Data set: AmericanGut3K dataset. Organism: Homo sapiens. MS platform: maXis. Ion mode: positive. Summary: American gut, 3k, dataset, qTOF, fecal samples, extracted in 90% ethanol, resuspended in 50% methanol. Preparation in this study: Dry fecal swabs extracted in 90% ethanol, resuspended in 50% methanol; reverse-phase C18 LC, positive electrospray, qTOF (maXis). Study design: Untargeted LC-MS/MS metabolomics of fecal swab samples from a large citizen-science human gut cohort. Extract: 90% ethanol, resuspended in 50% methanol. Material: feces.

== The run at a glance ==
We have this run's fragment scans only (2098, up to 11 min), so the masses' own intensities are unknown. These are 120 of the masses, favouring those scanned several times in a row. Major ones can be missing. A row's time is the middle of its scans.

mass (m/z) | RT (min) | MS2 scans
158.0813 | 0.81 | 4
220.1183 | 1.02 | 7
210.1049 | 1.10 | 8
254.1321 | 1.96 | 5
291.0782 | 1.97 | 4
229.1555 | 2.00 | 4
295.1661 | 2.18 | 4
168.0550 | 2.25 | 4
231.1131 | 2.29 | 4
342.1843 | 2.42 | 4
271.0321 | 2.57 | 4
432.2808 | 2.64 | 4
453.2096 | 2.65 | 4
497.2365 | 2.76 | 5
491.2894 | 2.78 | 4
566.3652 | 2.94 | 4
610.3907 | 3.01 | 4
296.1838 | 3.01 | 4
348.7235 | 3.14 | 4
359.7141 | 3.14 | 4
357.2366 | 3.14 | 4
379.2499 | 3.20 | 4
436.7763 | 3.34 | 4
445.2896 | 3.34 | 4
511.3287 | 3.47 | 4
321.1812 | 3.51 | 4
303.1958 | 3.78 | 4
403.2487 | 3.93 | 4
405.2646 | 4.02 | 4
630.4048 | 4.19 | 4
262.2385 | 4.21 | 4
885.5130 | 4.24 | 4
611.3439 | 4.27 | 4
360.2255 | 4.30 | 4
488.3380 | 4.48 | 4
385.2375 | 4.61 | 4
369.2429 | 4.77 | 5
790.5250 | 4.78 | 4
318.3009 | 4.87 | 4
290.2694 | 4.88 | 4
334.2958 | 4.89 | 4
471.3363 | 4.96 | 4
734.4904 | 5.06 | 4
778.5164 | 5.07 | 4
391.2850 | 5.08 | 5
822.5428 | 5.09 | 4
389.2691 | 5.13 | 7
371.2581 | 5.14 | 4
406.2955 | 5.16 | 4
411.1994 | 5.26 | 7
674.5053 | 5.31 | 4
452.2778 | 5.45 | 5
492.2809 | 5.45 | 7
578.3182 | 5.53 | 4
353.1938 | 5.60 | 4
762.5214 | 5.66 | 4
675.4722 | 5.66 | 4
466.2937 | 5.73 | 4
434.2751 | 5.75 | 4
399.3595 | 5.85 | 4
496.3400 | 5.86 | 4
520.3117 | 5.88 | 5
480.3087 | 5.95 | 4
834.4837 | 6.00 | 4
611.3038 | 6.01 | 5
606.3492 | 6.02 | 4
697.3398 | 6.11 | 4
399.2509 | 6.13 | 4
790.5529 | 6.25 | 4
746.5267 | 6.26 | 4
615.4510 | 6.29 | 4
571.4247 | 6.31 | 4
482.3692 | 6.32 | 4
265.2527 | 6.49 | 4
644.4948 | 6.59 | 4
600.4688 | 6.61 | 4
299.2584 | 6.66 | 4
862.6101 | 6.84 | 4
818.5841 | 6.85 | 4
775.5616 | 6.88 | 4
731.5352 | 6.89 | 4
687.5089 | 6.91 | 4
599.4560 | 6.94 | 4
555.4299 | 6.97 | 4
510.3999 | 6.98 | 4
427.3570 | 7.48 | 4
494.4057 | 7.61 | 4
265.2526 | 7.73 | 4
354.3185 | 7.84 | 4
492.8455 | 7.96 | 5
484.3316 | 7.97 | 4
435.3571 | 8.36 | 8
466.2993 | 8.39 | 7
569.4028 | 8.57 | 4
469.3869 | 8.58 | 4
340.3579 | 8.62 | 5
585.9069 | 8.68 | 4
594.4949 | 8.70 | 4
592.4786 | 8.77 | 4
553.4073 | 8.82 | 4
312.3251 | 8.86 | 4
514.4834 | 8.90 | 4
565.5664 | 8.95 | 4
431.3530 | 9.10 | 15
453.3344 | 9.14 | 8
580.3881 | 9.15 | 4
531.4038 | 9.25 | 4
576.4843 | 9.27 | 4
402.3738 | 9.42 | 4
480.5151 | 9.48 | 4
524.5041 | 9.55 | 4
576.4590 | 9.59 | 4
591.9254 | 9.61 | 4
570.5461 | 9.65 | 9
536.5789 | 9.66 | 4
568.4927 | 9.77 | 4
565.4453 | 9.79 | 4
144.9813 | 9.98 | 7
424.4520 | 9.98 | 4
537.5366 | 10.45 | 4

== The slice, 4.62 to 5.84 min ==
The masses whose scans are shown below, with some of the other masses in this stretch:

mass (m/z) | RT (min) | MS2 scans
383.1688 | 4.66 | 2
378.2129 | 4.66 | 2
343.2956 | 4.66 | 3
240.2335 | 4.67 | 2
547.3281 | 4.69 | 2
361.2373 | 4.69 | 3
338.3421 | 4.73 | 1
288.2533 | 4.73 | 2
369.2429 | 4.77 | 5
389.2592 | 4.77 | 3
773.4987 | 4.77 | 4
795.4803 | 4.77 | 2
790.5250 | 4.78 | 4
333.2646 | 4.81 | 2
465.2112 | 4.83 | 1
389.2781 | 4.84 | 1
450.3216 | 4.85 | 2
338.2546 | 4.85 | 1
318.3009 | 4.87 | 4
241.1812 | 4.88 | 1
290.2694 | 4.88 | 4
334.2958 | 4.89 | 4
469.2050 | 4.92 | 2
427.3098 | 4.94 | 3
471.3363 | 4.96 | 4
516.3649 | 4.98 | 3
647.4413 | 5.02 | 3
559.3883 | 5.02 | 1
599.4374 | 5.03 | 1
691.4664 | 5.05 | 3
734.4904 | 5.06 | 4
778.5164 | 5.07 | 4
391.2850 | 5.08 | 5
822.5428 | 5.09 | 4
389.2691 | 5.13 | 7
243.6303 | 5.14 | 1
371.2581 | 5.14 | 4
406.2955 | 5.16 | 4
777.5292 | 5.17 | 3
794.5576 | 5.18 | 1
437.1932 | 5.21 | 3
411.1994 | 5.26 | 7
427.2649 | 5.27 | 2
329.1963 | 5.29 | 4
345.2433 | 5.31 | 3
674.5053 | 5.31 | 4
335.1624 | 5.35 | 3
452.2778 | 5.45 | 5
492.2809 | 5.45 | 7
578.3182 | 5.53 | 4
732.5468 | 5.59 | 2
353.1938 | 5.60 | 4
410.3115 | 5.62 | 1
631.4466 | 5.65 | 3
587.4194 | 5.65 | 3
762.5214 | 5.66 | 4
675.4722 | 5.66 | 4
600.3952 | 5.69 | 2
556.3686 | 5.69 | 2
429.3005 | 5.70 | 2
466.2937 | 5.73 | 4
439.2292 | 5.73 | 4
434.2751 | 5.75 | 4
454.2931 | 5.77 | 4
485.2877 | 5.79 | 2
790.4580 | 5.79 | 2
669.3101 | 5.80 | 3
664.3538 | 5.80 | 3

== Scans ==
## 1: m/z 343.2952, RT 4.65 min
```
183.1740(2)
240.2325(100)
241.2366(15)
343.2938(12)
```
Composition C19H39N2O3+; not identified further. (p = 1.00).
Peak assignments: 240.2325 C15H30NO+; 343.2938 C19H39N2O3+ precursor

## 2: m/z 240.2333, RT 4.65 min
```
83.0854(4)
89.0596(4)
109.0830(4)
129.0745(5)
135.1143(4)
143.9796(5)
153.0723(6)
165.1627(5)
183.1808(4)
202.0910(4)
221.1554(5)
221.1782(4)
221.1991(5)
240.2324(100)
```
Tentative composition C15H30NO+. This scan alone may not settle the call.

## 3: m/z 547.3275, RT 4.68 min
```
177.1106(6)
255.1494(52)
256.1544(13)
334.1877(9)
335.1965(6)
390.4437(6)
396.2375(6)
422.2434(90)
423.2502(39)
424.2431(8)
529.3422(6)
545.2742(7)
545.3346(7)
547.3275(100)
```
Ion C32H43N4O4+, likely [M+H]+ of C32H42N4O4; structure open. This scan alone may not settle the call. (p = 0.72).
Peak assignments: 255.1494 C16H19N2O+; 335.1965 C18H27N2O4+; 422.2434 C25H32N3O3+; 423.2502 C27H35O4+; 547.3275 C32H43N4O4+ precursor

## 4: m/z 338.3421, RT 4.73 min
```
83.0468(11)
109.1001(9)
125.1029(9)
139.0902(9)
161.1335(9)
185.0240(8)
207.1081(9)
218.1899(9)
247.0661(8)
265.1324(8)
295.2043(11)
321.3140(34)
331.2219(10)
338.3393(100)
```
Tentative composition C22H44NO+.

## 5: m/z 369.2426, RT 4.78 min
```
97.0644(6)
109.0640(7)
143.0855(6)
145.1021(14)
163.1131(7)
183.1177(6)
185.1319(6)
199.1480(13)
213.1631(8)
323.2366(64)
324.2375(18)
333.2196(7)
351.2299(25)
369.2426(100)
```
Composition C24H33O3+; not identified further. (p = 1.00).
Peak assignments: 97.0644 C6H9O+; 109.0640 C7H9O+; 143.0855 C11H11+; 185.1319 C14H17+; 199.1480 C15H19+; 213.1631 C16H21+; 323.2366 C23H31O+ (CH2O2 lost); 333.2196 C24H29O+ (2 H2O lost); 351.2299 C24H31O2+ (H2O lost)

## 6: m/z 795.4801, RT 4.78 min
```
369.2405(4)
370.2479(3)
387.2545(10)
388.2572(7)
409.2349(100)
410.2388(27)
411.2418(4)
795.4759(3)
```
Tentative composition C48H68NaO8+. (p = 0.77).
Peak assignments: 387.2545 C24H35O4+; 795.4759 C48H68NaO8+ precursor

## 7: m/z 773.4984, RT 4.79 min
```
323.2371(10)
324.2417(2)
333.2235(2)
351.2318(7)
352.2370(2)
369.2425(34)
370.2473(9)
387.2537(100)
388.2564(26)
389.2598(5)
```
Composition C48H69O8+; not identified further. (p = 0.93).
Peak assignments: 323.2371 C23H31O+; 351.2318 C24H31O2+; 369.2425 C24H33O3+; 387.2537 C24H35O4+

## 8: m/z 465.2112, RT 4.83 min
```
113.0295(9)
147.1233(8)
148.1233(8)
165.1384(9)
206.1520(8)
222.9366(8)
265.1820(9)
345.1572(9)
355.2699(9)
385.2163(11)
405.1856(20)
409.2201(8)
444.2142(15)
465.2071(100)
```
Tentative composition C22H34NaO9+. This scan alone may not settle the call.

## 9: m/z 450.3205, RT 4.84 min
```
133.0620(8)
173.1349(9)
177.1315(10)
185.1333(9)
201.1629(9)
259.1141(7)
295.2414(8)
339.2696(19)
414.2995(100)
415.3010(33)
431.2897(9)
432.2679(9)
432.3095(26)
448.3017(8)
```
Ion C26H44NO5+, likely [M+H]+ of C26H43NO5; structure open. (p = 0.88). Likely class: Steroids and steroid derivatives.
Peak assignments: 185.1333 C14H17+; 201.1629 C15H21+; 339.2696 C24H35O+; 414.2995 C26H40NO3+ (2 H2O lost); 432.3095 C26H42NO4+ (H2O lost)

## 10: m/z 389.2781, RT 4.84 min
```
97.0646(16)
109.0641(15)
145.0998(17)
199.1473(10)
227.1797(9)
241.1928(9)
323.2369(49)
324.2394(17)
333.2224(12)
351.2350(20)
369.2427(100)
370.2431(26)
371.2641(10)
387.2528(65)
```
No confident match or formula.

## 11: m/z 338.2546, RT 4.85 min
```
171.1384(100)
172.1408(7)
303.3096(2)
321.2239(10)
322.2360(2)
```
Composition C16H36NO6+; not identified further. This ion alone may not settle the call. (p = 0.94).
Peak assignments: 171.1384 C10H19O2+

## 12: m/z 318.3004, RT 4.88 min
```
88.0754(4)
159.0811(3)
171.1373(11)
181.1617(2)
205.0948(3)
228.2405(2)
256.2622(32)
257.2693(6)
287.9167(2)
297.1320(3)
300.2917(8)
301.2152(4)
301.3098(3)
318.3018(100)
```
Composition C18H40NO3+; not identified further. (p = 0.99).
Peak assignments: 88.0754 C4H10NO+; 171.1373 C10H19O2+; 256.2622 C16H34NO+ (C2H6O2 lost); 318.3018 C18H40NO3+ precursor

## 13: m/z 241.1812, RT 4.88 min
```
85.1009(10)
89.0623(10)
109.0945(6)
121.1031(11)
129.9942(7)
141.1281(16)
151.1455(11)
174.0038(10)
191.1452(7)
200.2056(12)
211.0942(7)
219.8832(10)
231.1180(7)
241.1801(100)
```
Tentative composition C14H25O3+. This scan alone may not settle the call.

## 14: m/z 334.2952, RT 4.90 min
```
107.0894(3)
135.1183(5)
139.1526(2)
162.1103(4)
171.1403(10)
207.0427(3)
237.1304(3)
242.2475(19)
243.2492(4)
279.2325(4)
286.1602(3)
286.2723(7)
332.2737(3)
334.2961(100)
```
Tentative composition C18H40NO4+.

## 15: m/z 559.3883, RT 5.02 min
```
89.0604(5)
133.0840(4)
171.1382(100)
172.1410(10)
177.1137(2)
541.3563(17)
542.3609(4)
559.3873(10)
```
Ranked ion formulas (unconfirmed): C36H51N2O3+, score 0.55. The first would be C36H50N2O3 as [M+H]+. Fragments with one fitting formula: 171.1382 C10H19O2+, 89.0604 C4H9O2+.

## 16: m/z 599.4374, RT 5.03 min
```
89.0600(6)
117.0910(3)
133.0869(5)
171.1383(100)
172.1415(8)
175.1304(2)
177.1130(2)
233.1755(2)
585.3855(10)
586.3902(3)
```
[M+H]+ of C30H62O11; a weak lead is PPG (10), CC(O)COC(C)COC(C)COC(C)COC(C)COC(C)COC(C)COC(C)COC(C)COC(C)CO or something close to it. This scan alone may not settle the call. (p = 0.68).
Peak assignments: 89.0600 C4H9O2+; 171.1383 C10H19O2+
Structure candidates for C30H62O11 [M+H]+, most likely first: 0.42 PPG (10), CC(O)COC(C)COC(C)COC(C)COC(C)COC(C)COC(C)COC(C)COC(C)COC(C)CO; 0.14 CC(O)COC(C)COC(C)COC(C)COC(C)COCC(C)OCC(C)OCC(C)OCC(C)OCC(C)O; 0.44 not listed

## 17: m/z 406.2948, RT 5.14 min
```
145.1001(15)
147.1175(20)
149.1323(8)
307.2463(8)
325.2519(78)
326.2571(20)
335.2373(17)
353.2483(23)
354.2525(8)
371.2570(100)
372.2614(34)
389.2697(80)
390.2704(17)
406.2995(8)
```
Composition C24H40NO4+; not identified further. (p = 1.00).
Peak assignments: 145.1001 C11H13+; 147.1175 C11H15+; 149.1323 C11H17+; 325.2519 C23H33O+; 335.2373 C24H31O+; 353.2483 C24H33O2+ (2 H2O + NH3 lost); 371.2570 C24H35O3+ (H2O + NH3 lost); 389.2697 C24H37O4+ (NH3 lost)

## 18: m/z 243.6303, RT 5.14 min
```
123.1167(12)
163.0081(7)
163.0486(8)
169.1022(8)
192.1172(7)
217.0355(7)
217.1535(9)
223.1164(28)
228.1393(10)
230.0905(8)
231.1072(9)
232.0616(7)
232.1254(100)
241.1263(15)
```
Unknown.

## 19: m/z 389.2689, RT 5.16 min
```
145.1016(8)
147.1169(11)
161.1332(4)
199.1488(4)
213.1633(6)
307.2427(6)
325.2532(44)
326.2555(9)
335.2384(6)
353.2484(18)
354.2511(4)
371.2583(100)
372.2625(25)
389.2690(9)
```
Composition C24H37O4+; not identified further. (p = 1.00). Likely class: Steroids and steroid derivatives.
Peak assignments: 145.1016 C11H13+; 147.1169 C11H15+; 199.1488 C15H19+; 213.1633 C16H21+; 307.2427 C23H31+; 325.2532 C23H33O+ (CH2O2 + H2O lost); 335.2384 C24H31O+ (3 H2O lost); 353.2484 C24H33O2+ (2 H2O lost); 371.2583 C24H35O3+ (H2O lost); 389.2690 C24H37O4+ precursor

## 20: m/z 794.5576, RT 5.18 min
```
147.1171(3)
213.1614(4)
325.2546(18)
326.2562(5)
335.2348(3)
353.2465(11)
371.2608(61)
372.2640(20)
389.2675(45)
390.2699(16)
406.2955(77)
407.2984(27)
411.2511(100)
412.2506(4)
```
Composition C48H76NO8+; not identified further. This ion alone may not settle the call. (p = 0.92).
Peak assignments: 353.2465 C24H33O2+; 371.2608 C27H33N+•; 389.2675 C24H37O4+; 406.2955 C24H40NO4+; 411.2511 C26H35O4+

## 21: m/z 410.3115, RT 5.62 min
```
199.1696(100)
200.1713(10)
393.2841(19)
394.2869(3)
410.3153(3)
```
Ion C20H44NO7+, likely [M+NH4]+ of C20H40O7; structure open. (p = 0.99). Likely class: Fatty Acyls.
Peak assignments: 199.1696 C12H23O2+; 393.2841 C20H41O7+ (NH3 lost)
Structure candidates for C20H40O7 [M+NH4]+, most likely first: 0.41 CCCCCCCCCC(=O)OCCOCCOCCOCCOCCO; 0.59 not listed

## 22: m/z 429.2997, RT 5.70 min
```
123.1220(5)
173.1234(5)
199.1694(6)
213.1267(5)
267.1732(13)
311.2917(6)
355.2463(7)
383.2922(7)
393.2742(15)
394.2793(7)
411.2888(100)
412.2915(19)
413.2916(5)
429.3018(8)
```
Composition C27H41O4+; not identified further. (p = 0.94).
Peak assignments: 199.1694 C12H23O2+; 213.1267 C15H17O+; 267.1732 C19H23O+; 383.2922 C26H39O2+ (CH2O2 lost); 411.2888 C27H39O3+ (H2O lost)

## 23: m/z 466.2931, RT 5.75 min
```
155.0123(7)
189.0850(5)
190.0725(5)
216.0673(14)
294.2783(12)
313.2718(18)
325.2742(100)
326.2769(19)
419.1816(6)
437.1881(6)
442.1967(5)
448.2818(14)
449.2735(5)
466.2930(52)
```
[M+H]+ of LPE 17:1, C22H44NO7P (rule-based lipid annotation).
Peak assignments: 294.2783 C19H36NO+; 313.2718 C19H37O3+; 325.2742 C20H37O3+; 448.2818 C22H43NO6P+ (H2O lost); 466.2930 C22H45NO7P+ precursor

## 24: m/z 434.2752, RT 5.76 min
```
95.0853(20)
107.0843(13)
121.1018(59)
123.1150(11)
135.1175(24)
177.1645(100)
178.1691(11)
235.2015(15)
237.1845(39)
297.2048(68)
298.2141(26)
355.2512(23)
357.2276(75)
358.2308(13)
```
Ion C21H40NO8+, likely [M+NH4]+ of C21H36O8; structure open. (p = 0.98).
Peak assignments: 95.0853 C7H11+; 107.0843 C8H11+; 121.1018 C9H13+; 135.1175 C10H15+; 177.1645 C13H21+; 237.1845 C15H25O2+; 297.2048 C17H29O4+; 357.2276 C19H33O6+ (C2H7NO2 lost)
Structure candidates for C21H36O8 [M+NH4]+, most likely first: 0.08 [7-acetyloxy-4,4-bis(3-acetyloxypropyl)heptyl] acetate, CC(=O)OCCCC(CCCOC(C)=O)(CCCOC(C)=O)CCCOC(C)=O; 0.05 [(2S,3S,4R)-2,3,4-triacetyloxytridecyl] acetate, CCCCCCCCCC(OC(C)=O)C(OC(C)=O)C(COC(C)=O)OC(C)=O; 0.87 not listed

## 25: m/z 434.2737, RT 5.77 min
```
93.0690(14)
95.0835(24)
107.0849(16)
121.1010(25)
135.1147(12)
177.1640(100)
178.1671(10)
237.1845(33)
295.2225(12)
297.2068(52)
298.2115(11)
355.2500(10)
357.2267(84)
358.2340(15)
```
Ion C21H40NO8+, likely [M+NH4]+ of C21H36O8; structure open. (p = 0.99).
Peak assignments: 93.0690 C7H9+; 107.0849 C8H11+; 121.1010 C9H13+; 177.1640 C13H21+; 237.1845 C15H25O2+; 297.2068 C17H29O4+; 357.2267 C19H33O6+ (C2H7NO2 lost)
Structure candidates for C21H36O8 [M+NH4]+, most likely first: 0.08 [7-acetyloxy-4,4-bis(3-acetyloxypropyl)heptyl] acetate, CC(=O)OCCCC(CCCOC(C)=O)(CCCOC(C)=O)CCCOC(C)=O; 0.05 [(2S,3S,4R)-2,3,4-triacetyloxytridecyl] acetate, CCCCCCCCCC(OC(C)=O)C(OC(C)=O)C(COC(C)=O)OC(C)=O; 0.87 not listed

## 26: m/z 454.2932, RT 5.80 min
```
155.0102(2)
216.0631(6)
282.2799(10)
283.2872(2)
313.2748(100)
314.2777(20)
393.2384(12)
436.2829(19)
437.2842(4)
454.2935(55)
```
Level 3: LPE 16:0 | C21H44NO7P | [M+H]+.
Peak assignments: 216.0631 C5H15NO6P+; 282.2799 C18H36NO+; 313.2748 C19H37O3+; 393.2384 C19H38O6P+ (C2H7NO lost); 436.2829 C21H43NO6P+ (H2O lost); 454.2935 C21H45NO7P+ precursor

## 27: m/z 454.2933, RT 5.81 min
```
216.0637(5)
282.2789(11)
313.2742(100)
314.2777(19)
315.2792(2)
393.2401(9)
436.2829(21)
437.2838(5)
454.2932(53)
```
Fragments are those of a lysophosphatidylethanolamine. Mass fits LPE 16:0, C21H44NO7P, as [M+H]+.
Peak assignments: 282.2789 C18H36NO+; 313.2742 C19H37O3+; 393.2401 C19H38O6P+ (C2H7NO lost); 436.2829 C21H43NO6P+ (H2O lost); 454.2932 C21H45NO7P+ precursor

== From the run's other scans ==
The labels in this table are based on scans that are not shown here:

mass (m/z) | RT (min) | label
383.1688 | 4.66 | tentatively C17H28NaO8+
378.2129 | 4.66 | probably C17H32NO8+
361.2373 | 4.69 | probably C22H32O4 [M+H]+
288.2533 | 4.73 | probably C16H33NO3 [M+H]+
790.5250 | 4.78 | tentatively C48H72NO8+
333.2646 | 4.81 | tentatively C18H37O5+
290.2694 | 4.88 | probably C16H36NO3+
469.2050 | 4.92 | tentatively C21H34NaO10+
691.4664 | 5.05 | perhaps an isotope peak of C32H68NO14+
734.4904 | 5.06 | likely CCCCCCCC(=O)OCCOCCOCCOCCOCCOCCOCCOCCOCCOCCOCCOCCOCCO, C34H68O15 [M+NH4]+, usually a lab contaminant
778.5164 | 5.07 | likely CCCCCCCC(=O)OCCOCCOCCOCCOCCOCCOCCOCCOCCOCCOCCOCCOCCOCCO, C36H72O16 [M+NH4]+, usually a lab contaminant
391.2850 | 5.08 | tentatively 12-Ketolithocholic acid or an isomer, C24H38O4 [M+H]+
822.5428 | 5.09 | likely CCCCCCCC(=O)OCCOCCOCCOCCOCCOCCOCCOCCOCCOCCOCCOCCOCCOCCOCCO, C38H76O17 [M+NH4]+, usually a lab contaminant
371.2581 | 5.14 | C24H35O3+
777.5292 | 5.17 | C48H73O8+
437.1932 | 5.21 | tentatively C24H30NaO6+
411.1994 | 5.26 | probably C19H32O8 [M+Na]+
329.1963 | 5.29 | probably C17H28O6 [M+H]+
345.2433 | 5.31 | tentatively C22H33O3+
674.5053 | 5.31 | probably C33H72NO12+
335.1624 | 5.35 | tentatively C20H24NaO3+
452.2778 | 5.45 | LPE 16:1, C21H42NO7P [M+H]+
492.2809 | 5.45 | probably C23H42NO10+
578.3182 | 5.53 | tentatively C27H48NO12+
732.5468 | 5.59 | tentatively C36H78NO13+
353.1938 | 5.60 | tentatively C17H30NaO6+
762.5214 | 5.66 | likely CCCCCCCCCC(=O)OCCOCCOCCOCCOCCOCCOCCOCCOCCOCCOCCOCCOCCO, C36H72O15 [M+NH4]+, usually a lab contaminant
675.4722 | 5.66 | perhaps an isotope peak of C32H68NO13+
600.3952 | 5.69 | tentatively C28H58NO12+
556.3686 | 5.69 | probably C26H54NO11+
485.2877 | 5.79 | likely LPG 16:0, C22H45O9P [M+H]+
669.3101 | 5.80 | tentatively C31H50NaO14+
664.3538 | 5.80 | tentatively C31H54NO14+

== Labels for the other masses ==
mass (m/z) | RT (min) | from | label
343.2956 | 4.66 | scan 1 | C19H39N2O3+
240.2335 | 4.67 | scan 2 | tentatively C15H30NO+
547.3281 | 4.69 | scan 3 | probably C32H42N4O4 [M+H]+
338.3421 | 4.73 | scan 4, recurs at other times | tentatively C22H44NO+ (perhaps background, or a peak's tail)
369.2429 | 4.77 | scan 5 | C24H33O3+
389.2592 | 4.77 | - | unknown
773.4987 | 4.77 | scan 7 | C48H69O8+
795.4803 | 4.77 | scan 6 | tentatively C48H68NaO8+
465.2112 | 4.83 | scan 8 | tentatively C22H34NaO9+
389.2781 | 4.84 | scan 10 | unknown
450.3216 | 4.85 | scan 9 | probably C26H43NO5 [M+H]+
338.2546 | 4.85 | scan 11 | probably C16H36NO6+
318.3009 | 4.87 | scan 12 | C18H40NO3+
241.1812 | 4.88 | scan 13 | tentatively C14H25O3+
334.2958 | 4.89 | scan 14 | tentatively C18H40NO4+
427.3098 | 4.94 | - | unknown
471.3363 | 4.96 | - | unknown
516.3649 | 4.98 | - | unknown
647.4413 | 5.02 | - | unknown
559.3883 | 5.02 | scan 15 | unknown
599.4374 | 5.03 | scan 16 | tentatively PPG (10) or an isomer, C30H62O11 [M+H]+, usually a lab contaminant
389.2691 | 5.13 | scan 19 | C24H37O4+
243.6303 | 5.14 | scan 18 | unknown
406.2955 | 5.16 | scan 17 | C24H40NO4+
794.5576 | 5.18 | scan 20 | probably C48H76NO8+
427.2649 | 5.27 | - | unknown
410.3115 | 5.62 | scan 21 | probably C20H40O7 [M+NH4]+
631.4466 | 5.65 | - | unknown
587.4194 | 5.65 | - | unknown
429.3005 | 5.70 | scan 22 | C27H41O4+
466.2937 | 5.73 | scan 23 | LPE 17:1, C22H44NO7P [M+H]+
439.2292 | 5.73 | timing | probably [M+Na]+ of the molecule that gives 434.2751 (C21H36O8)
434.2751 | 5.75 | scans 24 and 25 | probably C21H36O8 [M+NH4]+
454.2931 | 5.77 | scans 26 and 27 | LPE 16:0, C21H44NO7P [M+H]+
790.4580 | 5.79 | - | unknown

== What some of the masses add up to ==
- At 5.75 min, 2 masses probably come from one molecule, C21H36O8: 434.2751 [M+NH4]+ and 439.2292 [M+Na]+.